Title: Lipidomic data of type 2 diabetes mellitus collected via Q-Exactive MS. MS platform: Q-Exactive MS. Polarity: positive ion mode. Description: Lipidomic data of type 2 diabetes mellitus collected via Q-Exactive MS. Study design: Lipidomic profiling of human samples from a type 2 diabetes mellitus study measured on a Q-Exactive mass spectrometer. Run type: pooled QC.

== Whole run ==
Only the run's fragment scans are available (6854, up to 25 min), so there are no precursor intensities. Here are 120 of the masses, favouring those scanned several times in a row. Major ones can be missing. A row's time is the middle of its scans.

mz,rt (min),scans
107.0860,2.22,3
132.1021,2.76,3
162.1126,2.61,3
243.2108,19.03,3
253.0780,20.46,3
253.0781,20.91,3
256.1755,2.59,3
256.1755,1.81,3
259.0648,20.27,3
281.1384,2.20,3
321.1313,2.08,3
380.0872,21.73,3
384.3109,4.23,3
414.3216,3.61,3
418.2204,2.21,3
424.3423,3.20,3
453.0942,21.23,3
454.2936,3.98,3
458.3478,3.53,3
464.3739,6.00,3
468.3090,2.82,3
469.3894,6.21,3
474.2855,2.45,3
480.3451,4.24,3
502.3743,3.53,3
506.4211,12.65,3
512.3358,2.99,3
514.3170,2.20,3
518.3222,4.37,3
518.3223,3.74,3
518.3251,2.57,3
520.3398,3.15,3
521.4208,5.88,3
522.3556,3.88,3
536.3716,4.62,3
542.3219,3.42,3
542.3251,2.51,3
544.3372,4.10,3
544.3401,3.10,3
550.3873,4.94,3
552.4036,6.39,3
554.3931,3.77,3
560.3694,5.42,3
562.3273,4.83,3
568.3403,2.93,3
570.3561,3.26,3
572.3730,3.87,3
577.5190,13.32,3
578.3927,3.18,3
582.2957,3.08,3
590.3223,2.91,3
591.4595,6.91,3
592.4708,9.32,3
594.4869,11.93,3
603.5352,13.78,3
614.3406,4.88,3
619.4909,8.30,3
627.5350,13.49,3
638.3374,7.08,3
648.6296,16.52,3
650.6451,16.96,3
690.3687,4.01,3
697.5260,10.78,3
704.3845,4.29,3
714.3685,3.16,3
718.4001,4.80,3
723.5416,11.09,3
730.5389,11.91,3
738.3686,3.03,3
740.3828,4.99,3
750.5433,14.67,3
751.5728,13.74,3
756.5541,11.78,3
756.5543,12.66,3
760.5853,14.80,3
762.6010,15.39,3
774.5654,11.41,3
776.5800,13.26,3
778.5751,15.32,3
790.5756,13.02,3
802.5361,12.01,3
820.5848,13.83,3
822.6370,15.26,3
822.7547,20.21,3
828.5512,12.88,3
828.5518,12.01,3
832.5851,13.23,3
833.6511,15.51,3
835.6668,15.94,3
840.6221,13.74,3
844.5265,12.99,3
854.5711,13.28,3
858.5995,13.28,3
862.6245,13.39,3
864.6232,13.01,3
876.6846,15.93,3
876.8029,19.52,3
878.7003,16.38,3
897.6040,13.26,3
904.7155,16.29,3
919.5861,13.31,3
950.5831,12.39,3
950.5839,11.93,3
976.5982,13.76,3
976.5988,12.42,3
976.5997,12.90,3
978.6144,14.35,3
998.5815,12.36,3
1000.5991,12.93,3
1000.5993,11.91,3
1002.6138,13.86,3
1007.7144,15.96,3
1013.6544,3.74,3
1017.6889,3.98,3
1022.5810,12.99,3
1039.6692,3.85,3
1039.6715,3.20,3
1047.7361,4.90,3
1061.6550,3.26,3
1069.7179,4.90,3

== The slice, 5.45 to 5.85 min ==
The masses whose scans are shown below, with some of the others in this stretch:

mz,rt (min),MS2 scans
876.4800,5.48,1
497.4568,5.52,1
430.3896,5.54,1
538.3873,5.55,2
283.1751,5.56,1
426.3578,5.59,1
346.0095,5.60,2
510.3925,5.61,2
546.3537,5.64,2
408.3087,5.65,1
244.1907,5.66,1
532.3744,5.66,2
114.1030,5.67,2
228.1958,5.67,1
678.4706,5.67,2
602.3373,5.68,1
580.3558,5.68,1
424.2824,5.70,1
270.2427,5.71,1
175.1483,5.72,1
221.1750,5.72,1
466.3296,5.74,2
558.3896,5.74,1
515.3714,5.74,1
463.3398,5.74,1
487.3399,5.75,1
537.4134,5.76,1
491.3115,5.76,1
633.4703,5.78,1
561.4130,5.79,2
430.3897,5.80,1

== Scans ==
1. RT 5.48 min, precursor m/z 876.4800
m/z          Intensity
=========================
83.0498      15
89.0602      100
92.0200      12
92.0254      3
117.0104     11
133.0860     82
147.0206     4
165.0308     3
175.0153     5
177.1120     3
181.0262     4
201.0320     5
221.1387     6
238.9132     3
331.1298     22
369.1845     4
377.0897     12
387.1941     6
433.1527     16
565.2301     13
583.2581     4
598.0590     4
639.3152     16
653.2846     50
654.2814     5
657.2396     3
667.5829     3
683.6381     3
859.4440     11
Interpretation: Small ions: 133.0860 C6H13O3+, 89.0602 C4H9O2+, 83.0498 C5H7O+. Often a marker: 133.0860 (polyethylene glycol unit), 89.0602 (polyethylene glycol unit); isomers are possible.

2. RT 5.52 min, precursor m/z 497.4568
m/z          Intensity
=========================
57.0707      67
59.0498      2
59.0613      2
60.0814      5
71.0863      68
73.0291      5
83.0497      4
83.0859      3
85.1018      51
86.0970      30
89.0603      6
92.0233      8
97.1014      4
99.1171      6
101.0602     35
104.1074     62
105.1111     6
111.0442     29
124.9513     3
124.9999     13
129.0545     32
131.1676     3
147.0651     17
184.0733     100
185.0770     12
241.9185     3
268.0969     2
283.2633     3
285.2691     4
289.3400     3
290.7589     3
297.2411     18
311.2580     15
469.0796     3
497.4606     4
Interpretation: Small ions: 111.0442 C6H7O2+, 104.1074 C5H14NO+, 101.0602 C5H9O2+, 99.1171 C7H15+, 89.0603 C4H9O2+, 86.0970 C5H12N+, 85.1018 C6H13+. Often a marker: 104.1074 (choline); isomers are possible.

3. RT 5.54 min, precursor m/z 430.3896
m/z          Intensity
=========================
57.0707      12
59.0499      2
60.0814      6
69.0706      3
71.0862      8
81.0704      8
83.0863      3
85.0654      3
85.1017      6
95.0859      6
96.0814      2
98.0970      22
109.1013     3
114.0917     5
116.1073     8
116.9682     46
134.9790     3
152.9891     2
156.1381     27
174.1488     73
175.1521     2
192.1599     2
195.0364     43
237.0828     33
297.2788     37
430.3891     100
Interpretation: Ion C25H52NO4+, likely [M+H]+ of C25H51NO4; structure open.

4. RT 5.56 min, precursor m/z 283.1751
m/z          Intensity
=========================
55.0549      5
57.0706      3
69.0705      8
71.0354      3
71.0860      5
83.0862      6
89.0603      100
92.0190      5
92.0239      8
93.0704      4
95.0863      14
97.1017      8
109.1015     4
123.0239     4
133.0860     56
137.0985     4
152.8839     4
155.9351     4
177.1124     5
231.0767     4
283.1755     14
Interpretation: [M+H]+ of C12H26O7; probably Hexaethylene glycol, OCCOCCOCCOCCOCCOCCO or a near isomer. Class: Organooxygen compounds.
Peak assignments:
- 55.0549 C4H7+
- 69.0705 C5H9+
- 71.0860 C5H11+
- 83.0862 C6H11+
- 89.0603 C4H9O2+
- 93.0704 C7H9+
- 95.0863 C7H11+
- 97.1017 C7H13+
- 109.1015 C8H13+
- 133.0860 C6H13O3+
- 177.1124 C8H17O4+
- 283.1755 C12H27O7+ (precursor)
Structure candidates for C12H26O7 [M+H]+, most likely first:
- Hexaethylene glycol, OCCOCCOCCOCCOCCOCCO: 45%
- other: 55%

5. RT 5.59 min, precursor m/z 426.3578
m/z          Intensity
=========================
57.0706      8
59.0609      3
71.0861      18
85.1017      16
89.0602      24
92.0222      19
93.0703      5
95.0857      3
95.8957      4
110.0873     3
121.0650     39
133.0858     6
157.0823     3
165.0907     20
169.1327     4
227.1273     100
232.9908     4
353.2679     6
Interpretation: Small ions: 121.0650 C8H9O+, 89.0602 C4H9O2+, 85.1017 C6H13+, 71.0861 C5H11+. Often a marker: 89.0602 (polyethylene glycol unit); isomers are possible.

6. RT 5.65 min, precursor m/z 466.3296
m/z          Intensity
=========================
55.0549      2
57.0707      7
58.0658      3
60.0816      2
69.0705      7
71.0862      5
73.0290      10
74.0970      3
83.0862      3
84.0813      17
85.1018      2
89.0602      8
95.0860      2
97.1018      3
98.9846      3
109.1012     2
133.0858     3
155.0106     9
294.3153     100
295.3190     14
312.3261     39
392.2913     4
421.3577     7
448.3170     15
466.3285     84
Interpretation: Composition C23H49NO6P+; not identified further.

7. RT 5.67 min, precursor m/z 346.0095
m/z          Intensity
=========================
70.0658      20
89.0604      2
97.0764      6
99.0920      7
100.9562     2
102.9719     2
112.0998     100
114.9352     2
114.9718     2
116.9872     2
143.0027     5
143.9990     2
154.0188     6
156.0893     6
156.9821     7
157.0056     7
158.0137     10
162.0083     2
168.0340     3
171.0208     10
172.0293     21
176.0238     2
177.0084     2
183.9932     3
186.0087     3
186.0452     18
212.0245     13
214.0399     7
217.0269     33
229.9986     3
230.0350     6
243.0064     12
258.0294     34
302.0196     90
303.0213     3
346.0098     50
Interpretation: Precursor loses CO2 to 302.0196. Small ions: 99.0920 C5H11N2+, 97.0764 C5H9N2+, 70.0658 C4H8N+. Often a marker: 70.0658 (proline immonium); isomers are possible.

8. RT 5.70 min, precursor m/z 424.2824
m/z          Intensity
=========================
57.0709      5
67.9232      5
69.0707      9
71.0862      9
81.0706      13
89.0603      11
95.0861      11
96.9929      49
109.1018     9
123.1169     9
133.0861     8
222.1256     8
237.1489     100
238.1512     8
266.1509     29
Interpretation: Small ions: 133.0861 C6H13O3+, 123.1169 C9H15+, 109.1018 C8H13+, 95.0861 C7H11+, 89.0603 C4H9O2+, 81.0706 C6H9+, 71.0862 C5H11+.

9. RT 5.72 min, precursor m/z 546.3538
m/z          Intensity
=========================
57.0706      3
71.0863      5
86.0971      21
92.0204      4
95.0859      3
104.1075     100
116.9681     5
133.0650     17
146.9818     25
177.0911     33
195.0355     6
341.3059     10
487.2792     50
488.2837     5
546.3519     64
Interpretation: Tentatively the lipid LPC 18:0 (C26H54NO7P, [M+Na]+).
Peak assignments:
- 71.0863 C5H11+
- 86.0971 C5H12N+
- 104.1075 C5H14NO+
- 133.0650 C9H9O+
- 146.9818 C2H5NaO4P+
- 177.0911 C11H13O2+
- 341.3059 C21H41O3+
- 546.3519 C26H54NNaO7P+ (precursor)

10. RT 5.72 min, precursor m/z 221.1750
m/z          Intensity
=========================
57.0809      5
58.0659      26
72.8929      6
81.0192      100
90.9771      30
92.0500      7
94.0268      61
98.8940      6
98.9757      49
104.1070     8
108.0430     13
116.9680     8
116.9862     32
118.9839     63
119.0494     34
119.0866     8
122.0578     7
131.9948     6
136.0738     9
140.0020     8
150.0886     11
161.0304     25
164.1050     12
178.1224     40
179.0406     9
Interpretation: Small ions: 92.0500 C6H6N+.

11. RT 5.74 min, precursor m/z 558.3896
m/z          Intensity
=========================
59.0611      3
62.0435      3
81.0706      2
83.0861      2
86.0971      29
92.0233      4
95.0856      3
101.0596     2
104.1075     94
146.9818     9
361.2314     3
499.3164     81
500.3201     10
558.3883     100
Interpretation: Ion C28H58NNaO6P+, likely [M+Na]+ of C28H58NO6P; structure open. Class: Glycerophospholipids.
Peak assignments:
- 86.0971 C5H12N+
- 104.1075 C5H14NO+
- 146.9818 C2H5NaO4P+
- 499.3164 C25H49NaO6P+
- 558.3883 C28H58NNaO6P+ (precursor)

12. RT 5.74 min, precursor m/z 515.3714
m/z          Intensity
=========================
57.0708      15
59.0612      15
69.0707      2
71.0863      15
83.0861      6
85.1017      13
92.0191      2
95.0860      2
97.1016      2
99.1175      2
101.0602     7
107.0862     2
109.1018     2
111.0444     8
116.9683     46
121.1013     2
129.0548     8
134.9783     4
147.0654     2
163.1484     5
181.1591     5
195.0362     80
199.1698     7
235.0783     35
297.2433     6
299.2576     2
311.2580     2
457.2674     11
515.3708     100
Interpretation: Best ion formula, uncertain: C30H52NaO5+. This ion alone may not settle the call. Much of the strong signal is not assigned to this ion.

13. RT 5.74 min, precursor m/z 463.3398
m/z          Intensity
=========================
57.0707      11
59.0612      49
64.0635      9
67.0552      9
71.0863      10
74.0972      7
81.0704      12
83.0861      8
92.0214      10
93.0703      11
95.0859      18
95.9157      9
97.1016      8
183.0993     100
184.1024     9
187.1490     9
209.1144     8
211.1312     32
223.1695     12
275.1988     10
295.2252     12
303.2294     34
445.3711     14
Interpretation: Small ions: 97.1016 C7H13+, 95.0859 C7H11+, 93.0703 C7H9+, 83.0861 C6H11+, 81.0704 C6H9+.

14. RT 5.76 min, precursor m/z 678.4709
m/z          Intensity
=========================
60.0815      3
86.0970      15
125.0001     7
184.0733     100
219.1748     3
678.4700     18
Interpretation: Composition C35H69NO9P+; not identified further. Class: Glycerophospholipids.
Peak assignments:
- 86.0970 C5H12N+
- 125.0001 C2H6O4P+
- 184.0733 C5H15NO4P+
- 678.4700 C35H69NO9P+ (precursor)

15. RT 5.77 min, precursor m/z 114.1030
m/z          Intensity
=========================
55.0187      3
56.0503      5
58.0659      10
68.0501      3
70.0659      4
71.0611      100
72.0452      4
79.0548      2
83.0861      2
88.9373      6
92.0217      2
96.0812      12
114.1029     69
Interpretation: Ion C5H12N3+, likely [M+H]+ of C5H11N3; structure open.
Peak assignments:
- 56.0503 C3H6N+
- 58.0659 C3H8N+
- 70.0659 C4H8N+
- 71.0611 C3H7N2+
- 114.1029 C5H12N3+ (precursor)

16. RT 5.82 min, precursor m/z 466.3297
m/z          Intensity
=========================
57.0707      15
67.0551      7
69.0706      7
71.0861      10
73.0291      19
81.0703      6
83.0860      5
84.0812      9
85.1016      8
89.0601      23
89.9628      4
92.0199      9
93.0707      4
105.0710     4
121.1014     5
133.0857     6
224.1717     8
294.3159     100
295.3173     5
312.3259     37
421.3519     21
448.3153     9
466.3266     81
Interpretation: Small ions: 121.1014 C9H13+, 89.0601 C4H9O2+, 85.1016 C6H13+, 84.0812 C5H10N+, 83.0860 C6H11+, 81.0703 C6H9+, 73.0291 C3H5O2+, 71.0861 C5H11+. Often a marker: 89.0601 (polyethylene glycol unit); isomers are possible.

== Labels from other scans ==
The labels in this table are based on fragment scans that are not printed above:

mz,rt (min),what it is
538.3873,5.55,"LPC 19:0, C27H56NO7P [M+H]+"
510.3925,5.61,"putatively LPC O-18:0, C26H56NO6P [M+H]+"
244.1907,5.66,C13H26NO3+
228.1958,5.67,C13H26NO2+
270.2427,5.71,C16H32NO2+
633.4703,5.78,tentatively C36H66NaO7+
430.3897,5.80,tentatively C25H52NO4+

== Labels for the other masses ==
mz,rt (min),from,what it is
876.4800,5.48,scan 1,unlabelled
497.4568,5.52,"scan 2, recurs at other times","unlabelled (perhaps background, or a peak's tail)"
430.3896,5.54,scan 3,probably C25H51NO4 [M+H]+
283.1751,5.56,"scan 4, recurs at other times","likely Hexaethylene glycol or an isomer, C12H26O7 [M+H]+, usually a lab contaminant (perhaps background, or a peak's tail)"
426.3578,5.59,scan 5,unlabelled
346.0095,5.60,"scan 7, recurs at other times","unlabelled (perhaps background, or a peak's tail)"
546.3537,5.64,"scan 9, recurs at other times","tentatively LPC 18:0, C26H54NO7P [M+Na]+ (perhaps background, or a peak's tail)"
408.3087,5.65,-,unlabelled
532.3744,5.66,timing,probably [M+Na]+ of the molecule that gives 510.3925 (putatively LPC O-18:0)
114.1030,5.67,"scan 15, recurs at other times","probably C5H11N3 [M+H]+ (perhaps background, or a peak's tail)"
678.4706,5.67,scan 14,C35H69NO9P+
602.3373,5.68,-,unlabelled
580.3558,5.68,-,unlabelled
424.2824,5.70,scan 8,unlabelled
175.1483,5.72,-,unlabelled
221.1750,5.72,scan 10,unlabelled
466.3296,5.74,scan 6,probably C23H49NO6P+
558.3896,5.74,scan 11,probably C28H58NO6P [M+Na]+
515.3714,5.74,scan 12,tentatively C30H52NaO5+ (the spectrum may be mixed)
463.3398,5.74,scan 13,unlabelled
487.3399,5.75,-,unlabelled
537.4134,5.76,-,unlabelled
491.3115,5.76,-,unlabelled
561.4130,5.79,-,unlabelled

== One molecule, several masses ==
- At 5.61 min, 2 masses probably come from one molecule, putatively LPC O-18:0 (C26H56NO6P): 510.3925 [M+H]+ and 532.3744 [M+Na]+.